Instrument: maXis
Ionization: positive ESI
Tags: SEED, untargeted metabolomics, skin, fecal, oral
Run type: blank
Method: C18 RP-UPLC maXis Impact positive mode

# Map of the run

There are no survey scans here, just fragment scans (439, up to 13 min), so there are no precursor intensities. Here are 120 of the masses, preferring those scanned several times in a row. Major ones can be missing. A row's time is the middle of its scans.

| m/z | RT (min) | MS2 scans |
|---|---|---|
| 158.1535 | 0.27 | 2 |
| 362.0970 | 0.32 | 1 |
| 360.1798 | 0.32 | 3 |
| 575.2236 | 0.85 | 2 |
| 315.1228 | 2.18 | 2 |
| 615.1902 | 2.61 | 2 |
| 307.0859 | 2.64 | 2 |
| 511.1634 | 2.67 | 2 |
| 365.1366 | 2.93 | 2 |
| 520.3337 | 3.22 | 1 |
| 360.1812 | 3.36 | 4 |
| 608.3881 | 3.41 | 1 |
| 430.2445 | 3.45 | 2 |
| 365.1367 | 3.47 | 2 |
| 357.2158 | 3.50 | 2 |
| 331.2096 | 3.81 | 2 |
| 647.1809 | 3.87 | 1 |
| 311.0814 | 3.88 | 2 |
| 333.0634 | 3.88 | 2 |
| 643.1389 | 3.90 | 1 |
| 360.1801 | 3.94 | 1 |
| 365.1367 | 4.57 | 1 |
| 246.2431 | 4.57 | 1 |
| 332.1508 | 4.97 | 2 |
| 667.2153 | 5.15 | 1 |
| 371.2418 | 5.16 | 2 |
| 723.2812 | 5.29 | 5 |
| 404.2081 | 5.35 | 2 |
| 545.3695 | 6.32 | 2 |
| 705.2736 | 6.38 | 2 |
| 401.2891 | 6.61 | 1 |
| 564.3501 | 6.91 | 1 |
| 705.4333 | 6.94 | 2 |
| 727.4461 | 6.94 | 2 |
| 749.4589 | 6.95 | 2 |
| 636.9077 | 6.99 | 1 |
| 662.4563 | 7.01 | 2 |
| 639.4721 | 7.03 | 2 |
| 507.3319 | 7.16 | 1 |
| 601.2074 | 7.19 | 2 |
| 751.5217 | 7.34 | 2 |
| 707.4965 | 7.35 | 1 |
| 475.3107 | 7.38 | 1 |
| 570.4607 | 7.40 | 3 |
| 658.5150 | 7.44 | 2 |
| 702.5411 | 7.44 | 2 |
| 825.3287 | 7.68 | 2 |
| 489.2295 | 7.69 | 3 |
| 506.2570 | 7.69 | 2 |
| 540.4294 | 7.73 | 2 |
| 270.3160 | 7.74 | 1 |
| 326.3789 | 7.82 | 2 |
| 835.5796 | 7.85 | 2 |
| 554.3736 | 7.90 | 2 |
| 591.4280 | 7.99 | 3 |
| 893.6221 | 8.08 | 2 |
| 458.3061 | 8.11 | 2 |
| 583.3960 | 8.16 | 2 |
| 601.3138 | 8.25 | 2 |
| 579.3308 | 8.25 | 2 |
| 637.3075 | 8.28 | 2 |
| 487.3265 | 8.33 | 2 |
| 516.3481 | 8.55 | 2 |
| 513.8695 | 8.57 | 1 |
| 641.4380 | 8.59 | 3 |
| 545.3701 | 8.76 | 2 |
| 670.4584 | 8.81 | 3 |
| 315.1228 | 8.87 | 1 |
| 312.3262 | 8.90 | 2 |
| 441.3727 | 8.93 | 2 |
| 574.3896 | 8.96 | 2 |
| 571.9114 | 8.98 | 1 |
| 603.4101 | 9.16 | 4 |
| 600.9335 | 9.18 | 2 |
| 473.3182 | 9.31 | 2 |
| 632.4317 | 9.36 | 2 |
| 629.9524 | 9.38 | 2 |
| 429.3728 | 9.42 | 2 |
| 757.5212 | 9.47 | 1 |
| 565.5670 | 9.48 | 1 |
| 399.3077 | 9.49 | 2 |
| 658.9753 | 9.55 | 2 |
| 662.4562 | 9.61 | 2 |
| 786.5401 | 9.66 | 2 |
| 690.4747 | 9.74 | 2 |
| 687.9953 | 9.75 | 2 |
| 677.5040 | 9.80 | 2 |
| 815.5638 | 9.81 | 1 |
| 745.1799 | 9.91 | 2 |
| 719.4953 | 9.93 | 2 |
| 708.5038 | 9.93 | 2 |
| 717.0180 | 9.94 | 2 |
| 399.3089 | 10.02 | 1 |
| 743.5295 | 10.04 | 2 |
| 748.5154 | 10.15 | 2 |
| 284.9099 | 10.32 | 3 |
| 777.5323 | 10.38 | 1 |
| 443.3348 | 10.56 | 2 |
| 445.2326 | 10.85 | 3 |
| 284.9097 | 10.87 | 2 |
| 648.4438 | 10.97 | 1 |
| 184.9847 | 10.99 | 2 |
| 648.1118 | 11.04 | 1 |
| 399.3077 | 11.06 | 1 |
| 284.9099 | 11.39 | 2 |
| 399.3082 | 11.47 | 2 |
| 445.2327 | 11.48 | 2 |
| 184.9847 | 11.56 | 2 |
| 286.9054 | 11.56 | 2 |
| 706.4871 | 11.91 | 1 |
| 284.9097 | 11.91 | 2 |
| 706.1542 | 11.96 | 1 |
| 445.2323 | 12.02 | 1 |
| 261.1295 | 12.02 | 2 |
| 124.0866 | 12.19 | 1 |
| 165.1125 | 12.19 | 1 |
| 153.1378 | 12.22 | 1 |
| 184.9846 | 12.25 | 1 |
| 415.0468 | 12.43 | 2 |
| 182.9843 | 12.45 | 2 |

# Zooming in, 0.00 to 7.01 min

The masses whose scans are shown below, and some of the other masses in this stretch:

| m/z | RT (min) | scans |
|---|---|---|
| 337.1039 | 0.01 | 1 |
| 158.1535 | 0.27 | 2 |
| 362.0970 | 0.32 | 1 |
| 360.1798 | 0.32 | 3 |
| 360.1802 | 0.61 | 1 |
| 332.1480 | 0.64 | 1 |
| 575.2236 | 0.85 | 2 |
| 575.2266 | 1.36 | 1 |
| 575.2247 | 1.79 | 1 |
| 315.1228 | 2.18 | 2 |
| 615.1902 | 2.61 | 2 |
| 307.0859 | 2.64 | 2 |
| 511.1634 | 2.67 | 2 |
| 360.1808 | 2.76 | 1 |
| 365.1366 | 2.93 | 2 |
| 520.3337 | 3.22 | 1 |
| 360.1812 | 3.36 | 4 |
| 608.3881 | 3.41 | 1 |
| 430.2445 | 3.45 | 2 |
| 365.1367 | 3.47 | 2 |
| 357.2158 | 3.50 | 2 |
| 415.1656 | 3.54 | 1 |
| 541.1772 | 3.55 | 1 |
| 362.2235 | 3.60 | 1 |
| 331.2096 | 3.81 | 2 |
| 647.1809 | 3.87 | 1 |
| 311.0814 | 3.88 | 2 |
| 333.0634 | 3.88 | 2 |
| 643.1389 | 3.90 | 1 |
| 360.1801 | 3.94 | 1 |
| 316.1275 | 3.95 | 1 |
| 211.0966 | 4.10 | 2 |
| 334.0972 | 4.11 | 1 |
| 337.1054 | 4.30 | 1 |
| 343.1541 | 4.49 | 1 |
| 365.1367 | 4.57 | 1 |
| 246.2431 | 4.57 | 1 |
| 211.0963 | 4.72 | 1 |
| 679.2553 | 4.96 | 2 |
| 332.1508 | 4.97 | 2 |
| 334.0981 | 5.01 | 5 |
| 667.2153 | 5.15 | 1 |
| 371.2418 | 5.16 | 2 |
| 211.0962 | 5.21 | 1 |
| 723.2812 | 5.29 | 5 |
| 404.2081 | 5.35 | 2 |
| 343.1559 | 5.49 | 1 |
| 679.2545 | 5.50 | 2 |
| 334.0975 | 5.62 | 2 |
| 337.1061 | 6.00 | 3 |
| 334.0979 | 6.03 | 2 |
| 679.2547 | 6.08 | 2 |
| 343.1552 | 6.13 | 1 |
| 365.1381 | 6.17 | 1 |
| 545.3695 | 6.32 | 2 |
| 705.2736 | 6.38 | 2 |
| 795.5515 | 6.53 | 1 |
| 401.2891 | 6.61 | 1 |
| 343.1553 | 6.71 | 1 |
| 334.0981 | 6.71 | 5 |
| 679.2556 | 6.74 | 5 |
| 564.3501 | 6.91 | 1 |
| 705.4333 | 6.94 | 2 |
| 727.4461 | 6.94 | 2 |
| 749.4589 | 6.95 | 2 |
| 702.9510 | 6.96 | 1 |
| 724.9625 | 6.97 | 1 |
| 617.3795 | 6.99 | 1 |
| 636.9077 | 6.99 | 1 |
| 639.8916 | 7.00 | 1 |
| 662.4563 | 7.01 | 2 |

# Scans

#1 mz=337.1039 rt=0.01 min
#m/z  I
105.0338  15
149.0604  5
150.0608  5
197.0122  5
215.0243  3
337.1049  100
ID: Likely Diethylene glycol dibenzoate, O=C(OCCOCCOC(=O)c1ccccc1)c1ccccc1 or a close isomer (C18H18O5, [M+Na]+). Confidence 0.79.
Structure candidates for C18H18O5 [M+Na]+, most likely first:
- Diethylene glycol dibenzoate, O=C(OCCOCCOC(=O)c1ccccc1)c1ccccc1, p=0.37
- something else, p=0.63

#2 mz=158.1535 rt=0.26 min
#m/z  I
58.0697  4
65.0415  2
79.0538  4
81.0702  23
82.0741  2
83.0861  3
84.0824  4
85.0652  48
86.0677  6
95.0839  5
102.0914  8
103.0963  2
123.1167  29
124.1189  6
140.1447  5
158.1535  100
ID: Losses from the precursor: H2O + NH3 to 123.1167, C4H8 to 102.0914. [M+H]+ of C9H19NO; best candidate, uncertain: 2,2,6,6-Tetramethyl-4-piperidinol, CC1(C)CC(O)CC(C)(C)N1. Confidence 0.54.
Structure candidates for C9H19NO [M+H]+, most likely first:
- 2,2,6,6-Tetramethyl-4-piperidinol, CC1(C)CC(O)CC(C)(C)N1, p=0.54
- 6-ethyl-2,2-dimethylpiperidin-4-ol, CCC1CC(O)CC(C)(C)N1, p=0.06
- 5-amino-1,3,3-trimethylcyclohexan-1-ol, CC1(C)CC(N)CC(C)(O)C1, p=0.03
- something else, p=0.37

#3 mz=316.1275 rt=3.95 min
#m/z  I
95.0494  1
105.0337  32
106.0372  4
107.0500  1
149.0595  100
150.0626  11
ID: [M+H]+ of C18H18O5, probably Diethylene glycol dibenzoate, O=C(OCCOCCOC(=O)c1ccccc1)c1ccccc1. The selected precursor is its M+1 isotope peak. Confidence 0.79.

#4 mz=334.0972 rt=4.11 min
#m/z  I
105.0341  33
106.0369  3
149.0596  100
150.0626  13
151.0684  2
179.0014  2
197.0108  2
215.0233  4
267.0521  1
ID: Formula: undetermined. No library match.

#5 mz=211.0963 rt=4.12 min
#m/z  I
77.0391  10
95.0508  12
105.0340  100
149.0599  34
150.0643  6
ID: [M+H]+ of C11H14O4; a weak lead is 2-(2-Hydroxyethoxy)ethyl benzoate, O=C(OCCOCCO)c1ccccc1 or something close to it. Confidence 0.52.
Structure candidates for C11H14O4 [M+H]+, most likely first:
- 2-(2-Hydroxyethoxy)ethyl benzoate, O=C(OCCOCCO)c1ccccc1, p=0.44
- something else, p=0.56

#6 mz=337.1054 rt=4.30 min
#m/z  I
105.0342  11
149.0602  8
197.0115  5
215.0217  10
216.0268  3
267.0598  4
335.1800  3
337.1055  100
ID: The ion is C18H18NaO5+. This ion alone may not settle the call.

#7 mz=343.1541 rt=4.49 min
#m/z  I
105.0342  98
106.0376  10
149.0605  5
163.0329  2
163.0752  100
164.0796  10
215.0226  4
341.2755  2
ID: [M+H]+ of C20H22O5; best candidate, uncertain: Di(propylene glycol) dibenzoate, CC(COCC(C)OC(=O)c1ccccc1)OC(=O)c1ccccc1. Confidence 0.61. Likely class: Benzene and substituted derivatives.
Structure candidates for C20H22O5 [M+H]+, most likely first:
- Di(propylene glycol) dibenzoate, CC(COCC(C)OC(=O)c1ccccc1)OC(=O)c1ccccc1, p=0.61
- 2-(2-benzoyloxypropoxy)propyl benzoate, CC(COC(=O)c1ccccc1)OCC(C)OC(=O)c1ccccc1, p=0.11
- 3-(3-benzoyloxypropoxy)propyl benzoate, O=C(OCCCOCCCOC(=O)c1ccccc1)c1ccccc1, p=0.10
- 2-(1-benzoyloxypropan-2-yloxy)propyl benzoate, CC(COC(=O)c1ccccc1)OC(C)COC(=O)c1ccccc1, p=0.09
- something else, p=0.09

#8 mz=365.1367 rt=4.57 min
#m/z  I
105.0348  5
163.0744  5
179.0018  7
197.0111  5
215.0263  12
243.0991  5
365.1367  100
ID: The ion is C20H22NaO5+.

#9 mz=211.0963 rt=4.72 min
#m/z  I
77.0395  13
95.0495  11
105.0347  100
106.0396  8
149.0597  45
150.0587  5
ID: [M+H]+ of C11H14O4, probably 2-(2-Hydroxyethoxy)ethyl benzoate, O=C(OCCOCCO)c1ccccc1. Confidence 0.75.
Structure candidates for C11H14O4 [M+H]+, most likely first:
- 2-(2-Hydroxyethoxy)ethyl benzoate, O=C(OCCOCCO)c1ccccc1, p=0.75
- something else, p=0.25

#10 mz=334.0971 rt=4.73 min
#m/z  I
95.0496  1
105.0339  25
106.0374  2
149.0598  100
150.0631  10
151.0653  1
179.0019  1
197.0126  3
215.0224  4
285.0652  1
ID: Formula: undetermined. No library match.

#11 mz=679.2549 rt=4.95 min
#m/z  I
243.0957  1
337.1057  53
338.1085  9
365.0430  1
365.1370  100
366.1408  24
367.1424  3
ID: Ranked ion formulas (unconfirmed): C40H39O10+ 0.19. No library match.

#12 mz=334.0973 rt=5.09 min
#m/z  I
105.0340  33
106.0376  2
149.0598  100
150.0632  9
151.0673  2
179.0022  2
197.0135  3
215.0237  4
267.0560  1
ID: Formula: undetermined. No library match.

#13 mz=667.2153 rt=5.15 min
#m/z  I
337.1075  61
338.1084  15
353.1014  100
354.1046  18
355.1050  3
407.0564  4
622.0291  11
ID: Ranked ion formulas (unconfirmed): C38H35O11+ 0.10. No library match.

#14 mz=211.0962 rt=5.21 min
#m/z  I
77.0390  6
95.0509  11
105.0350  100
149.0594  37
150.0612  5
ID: [M+H]+ of C11H14O4; a weak lead is 2-(2-Hydroxyethoxy)ethyl benzoate, O=C(OCCOCCO)c1ccccc1 or something close to it. Confidence 0.52. Likely class: Benzene and substituted derivatives.
Structure candidates for C11H14O4 [M+H]+, most likely first:
- 2-(2-Hydroxyethoxy)ethyl benzoate, O=C(OCCOCCO)c1ccccc1, p=0.44
- something else, p=0.56

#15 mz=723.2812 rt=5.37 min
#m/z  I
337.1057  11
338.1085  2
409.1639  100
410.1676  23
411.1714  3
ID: Ranked ion formulas (unconfirmed): C42H43O11+ 0.16. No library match.

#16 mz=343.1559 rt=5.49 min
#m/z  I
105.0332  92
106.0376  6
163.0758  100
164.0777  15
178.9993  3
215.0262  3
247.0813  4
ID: [M+H]+ of C20H22O5; best candidate, uncertain: Di(propylene glycol) dibenzoate, CC(COCC(C)OC(=O)c1ccccc1)OC(=O)c1ccccc1. Confidence 0.61.
Structure candidates for C20H22O5 [M+H]+, most likely first:
- Di(propylene glycol) dibenzoate, CC(COCC(C)OC(=O)c1ccccc1)OC(=O)c1ccccc1, p=0.61
- 2-(2-benzoyloxypropoxy)propyl benzoate, CC(COC(=O)c1ccccc1)OCC(C)OC(=O)c1ccccc1, p=0.11
- 3-(3-benzoyloxypropoxy)propyl benzoate, O=C(OCCCOCCCOC(=O)c1ccccc1)c1ccccc1, p=0.10
- 2-(1-benzoyloxypropan-2-yloxy)propyl benzoate, CC(COC(=O)c1ccccc1)OC(C)COC(=O)c1ccccc1, p=0.09
- something else, p=0.09

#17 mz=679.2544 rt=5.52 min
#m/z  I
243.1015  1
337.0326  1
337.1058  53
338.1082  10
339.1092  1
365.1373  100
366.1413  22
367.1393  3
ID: Ranked ion formulas (unconfirmed): C40H39O10+ 0.15. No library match.

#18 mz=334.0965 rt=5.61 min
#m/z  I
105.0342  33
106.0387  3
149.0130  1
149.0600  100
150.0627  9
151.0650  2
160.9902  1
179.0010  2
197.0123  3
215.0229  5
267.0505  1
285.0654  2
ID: Formula: undetermined. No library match.

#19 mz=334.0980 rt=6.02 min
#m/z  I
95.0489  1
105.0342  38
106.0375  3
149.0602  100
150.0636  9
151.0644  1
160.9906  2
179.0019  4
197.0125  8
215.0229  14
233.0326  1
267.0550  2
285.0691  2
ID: Formula: undetermined. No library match.

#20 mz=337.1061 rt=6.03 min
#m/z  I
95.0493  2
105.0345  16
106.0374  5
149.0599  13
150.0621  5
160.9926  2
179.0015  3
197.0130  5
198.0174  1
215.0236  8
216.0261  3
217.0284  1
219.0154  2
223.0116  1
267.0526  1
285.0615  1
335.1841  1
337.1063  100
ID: [M+Na]+ of C18H18O5, probably Diethylene glycol dibenzoate, O=C(OCCOCCOC(=O)c1ccccc1)c1ccccc1.

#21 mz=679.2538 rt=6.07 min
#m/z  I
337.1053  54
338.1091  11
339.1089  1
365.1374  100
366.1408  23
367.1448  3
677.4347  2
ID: Ranked ion formulas (unconfirmed): C40H39O10+ 0.13. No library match.

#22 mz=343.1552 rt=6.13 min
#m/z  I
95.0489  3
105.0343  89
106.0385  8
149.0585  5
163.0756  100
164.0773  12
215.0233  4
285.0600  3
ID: [M+H]+ of C20H22O5; best candidate, uncertain: Di(propylene glycol) dibenzoate, CC(COCC(C)OC(=O)c1ccccc1)OC(=O)c1ccccc1. Confidence 0.61.
Structure candidates for C20H22O5 [M+H]+, most likely first:
- Di(propylene glycol) dibenzoate, CC(COCC(C)OC(=O)c1ccccc1)OC(=O)c1ccccc1, p=0.61
- 2-(2-benzoyloxypropoxy)propyl benzoate, CC(COC(=O)c1ccccc1)OCC(C)OC(=O)c1ccccc1, p=0.11
- 3-(3-benzoyloxypropoxy)propyl benzoate, O=C(OCCCOCCCOC(=O)c1ccccc1)c1ccccc1, p=0.10
- 2-(1-benzoyloxypropan-2-yloxy)propyl benzoate, CC(COC(=O)c1ccccc1)OC(C)COC(=O)c1ccccc1, p=0.09
- something else, p=0.09

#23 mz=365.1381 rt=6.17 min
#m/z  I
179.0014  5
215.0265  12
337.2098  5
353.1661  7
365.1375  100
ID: Tentative composition C20H22NaO5+. This scan alone may not settle the call.

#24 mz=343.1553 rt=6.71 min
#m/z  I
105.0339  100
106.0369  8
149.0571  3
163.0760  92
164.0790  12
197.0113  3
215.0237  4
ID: [M+H]+ of C20H22O5; best candidate, uncertain: Di(propylene glycol) dibenzoate, CC(COCC(C)OC(=O)c1ccccc1)OC(=O)c1ccccc1. Confidence 0.61.
Structure candidates for C20H22O5 [M+H]+, most likely first:
- Di(propylene glycol) dibenzoate, CC(COCC(C)OC(=O)c1ccccc1)OC(=O)c1ccccc1, p=0.61
- 2-(2-benzoyloxypropoxy)propyl benzoate, CC(COC(=O)c1ccccc1)OCC(C)OC(=O)c1ccccc1, p=0.11
- 3-(3-benzoyloxypropoxy)propyl benzoate, O=C(OCCCOCCCOC(=O)c1ccccc1)c1ccccc1, p=0.10
- 2-(1-benzoyloxypropan-2-yloxy)propyl benzoate, CC(COC(=O)c1ccccc1)OC(C)COC(=O)c1ccccc1, p=0.09
- something else, p=0.09

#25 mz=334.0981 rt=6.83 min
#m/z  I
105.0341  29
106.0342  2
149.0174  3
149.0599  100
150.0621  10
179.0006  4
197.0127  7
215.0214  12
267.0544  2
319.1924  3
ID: Formula: undetermined. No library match.

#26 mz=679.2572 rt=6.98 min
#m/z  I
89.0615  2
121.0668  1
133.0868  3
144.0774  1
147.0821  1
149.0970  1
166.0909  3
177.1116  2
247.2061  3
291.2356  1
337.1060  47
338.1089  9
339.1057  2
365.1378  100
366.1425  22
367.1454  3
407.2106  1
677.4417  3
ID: Ranked ion formulas (unconfirmed): C33H43O15+ 0.35; C31H44NaO15+ 0.12. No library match.

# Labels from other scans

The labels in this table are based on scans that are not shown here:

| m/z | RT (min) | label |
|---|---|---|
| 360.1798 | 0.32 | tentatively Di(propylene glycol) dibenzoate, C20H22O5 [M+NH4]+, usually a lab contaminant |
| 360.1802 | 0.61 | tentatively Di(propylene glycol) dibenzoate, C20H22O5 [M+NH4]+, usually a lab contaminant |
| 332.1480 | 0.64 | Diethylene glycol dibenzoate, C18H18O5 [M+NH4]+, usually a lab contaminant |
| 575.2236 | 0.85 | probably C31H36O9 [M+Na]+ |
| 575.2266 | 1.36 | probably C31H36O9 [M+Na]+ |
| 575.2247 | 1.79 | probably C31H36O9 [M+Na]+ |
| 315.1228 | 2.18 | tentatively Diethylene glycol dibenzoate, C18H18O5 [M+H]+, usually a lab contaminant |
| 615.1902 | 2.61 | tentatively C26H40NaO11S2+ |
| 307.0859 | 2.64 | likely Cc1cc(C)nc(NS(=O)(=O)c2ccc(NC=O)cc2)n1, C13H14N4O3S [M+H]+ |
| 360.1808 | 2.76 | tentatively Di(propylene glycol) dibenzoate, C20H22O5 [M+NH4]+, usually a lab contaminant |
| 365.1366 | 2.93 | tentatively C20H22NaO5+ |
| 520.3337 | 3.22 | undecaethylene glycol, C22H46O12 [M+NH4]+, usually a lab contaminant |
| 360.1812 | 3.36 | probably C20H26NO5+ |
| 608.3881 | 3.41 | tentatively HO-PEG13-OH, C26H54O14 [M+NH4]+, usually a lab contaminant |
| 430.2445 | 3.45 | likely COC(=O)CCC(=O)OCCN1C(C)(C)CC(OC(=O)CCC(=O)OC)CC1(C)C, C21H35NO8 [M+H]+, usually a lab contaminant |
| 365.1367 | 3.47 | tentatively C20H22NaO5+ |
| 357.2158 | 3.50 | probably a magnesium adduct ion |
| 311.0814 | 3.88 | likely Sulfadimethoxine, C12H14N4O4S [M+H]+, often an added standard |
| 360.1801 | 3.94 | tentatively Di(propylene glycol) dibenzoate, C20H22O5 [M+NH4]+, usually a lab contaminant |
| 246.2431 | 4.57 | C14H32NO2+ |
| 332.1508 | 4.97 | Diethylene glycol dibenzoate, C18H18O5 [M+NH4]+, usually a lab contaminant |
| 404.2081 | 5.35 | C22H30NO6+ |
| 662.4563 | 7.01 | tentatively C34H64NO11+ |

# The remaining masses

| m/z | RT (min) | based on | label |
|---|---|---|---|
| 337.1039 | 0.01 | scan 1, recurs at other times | likely Diethylene glycol dibenzoate or an isomer, C18H18O5 [M+Na]+, usually a lab contaminant (perhaps background, or a peak's tail) |
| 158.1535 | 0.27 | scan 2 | tentatively 2,2,6,6-Tetramethyl-4-piperidinol, C9H19NO [M+H]+, usually a lab contaminant |
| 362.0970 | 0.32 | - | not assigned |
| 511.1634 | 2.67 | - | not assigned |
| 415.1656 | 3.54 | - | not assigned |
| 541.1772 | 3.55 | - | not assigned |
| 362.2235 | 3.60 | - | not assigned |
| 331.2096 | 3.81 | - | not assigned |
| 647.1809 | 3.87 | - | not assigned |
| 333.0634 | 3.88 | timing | probably [M+Na]+ of the molecule that gives 311.0814 (likely Sulfadimethoxine), often an added standard |
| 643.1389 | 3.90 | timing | probably [2M+Na]+ of the molecule that gives 311.0814 (likely Sulfadimethoxine), often an added standard |
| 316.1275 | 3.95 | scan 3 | perhaps an isotope peak of C18H19O5+ |
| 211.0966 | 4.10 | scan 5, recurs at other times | tentatively 2-(2-Hydroxyethoxy)ethyl benzoate or an isomer, C11H14O4 [M+H]+, usually a lab contaminant (perhaps background, or a peak's tail) |
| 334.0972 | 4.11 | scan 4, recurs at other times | not assigned (perhaps background, or a peak's tail) |
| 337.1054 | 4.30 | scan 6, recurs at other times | probably C18H18NaO5+ (perhaps background, or a peak's tail) |
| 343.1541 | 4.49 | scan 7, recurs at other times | tentatively Di(propylene glycol) dibenzoate, C20H22O5 [M+H]+, usually a lab contaminant (perhaps background, or a peak's tail) |
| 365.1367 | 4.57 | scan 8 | probably C20H22NaO5+ |
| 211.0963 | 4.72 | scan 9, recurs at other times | likely 2-(2-Hydroxyethoxy)ethyl benzoate, C11H14O4 [M+H]+, usually a lab contaminant (perhaps background, or a peak's tail) |
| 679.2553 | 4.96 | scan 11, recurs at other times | not assigned (perhaps background, or a peak's tail) |
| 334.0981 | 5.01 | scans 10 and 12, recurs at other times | not assigned (perhaps background, or a peak's tail) |
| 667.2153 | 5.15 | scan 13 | not assigned |
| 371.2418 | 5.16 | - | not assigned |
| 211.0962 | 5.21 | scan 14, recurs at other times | tentatively 2-(2-Hydroxyethoxy)ethyl benzoate or an isomer, C11H14O4 [M+H]+, usually a lab contaminant (perhaps background, or a peak's tail) |
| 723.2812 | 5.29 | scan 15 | not assigned |
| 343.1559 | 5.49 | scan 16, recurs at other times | tentatively Di(propylene glycol) dibenzoate, C20H22O5 [M+H]+, usually a lab contaminant (perhaps background, or a peak's tail) |
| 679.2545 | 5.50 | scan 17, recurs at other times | not assigned (perhaps background, or a peak's tail) |
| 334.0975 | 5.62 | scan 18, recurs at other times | not assigned (perhaps background, or a peak's tail) |
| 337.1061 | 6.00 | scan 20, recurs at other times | likely Diethylene glycol dibenzoate, C18H18O5 [M+Na]+, usually a lab contaminant (perhaps background, or a peak's tail) |
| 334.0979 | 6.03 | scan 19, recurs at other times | not assigned (perhaps background, or a peak's tail) |
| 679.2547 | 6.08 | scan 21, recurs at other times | not assigned (perhaps background, or a peak's tail) |
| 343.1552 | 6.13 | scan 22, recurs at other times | tentatively Di(propylene glycol) dibenzoate, C20H22O5 [M+H]+, usually a lab contaminant (perhaps background, or a peak's tail) |
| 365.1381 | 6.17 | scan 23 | tentatively C20H22NaO5+ |
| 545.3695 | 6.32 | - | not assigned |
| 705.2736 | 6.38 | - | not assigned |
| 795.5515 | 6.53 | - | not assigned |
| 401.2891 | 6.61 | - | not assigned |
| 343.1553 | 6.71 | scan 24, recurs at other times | tentatively Di(propylene glycol) dibenzoate, C20H22O5 [M+H]+, usually a lab contaminant (perhaps background, or a peak's tail) |
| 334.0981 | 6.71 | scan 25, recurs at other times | not assigned (perhaps background, or a peak's tail) |
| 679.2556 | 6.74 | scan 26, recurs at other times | not assigned (perhaps background, or a peak's tail) |
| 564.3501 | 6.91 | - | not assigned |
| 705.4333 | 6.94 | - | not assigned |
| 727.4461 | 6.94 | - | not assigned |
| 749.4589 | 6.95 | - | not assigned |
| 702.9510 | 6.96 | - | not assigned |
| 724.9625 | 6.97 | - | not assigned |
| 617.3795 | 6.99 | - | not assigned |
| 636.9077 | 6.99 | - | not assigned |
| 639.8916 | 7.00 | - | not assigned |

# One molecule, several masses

- At 3.88 min, 3 masses probably come from one molecule, likely Sulfadimethoxine (C12H14N4O4S), often an added standard: 311.0814 [M+H]+, 333.0634 [M+Na]+ and 643.1389 [2M+Na]+.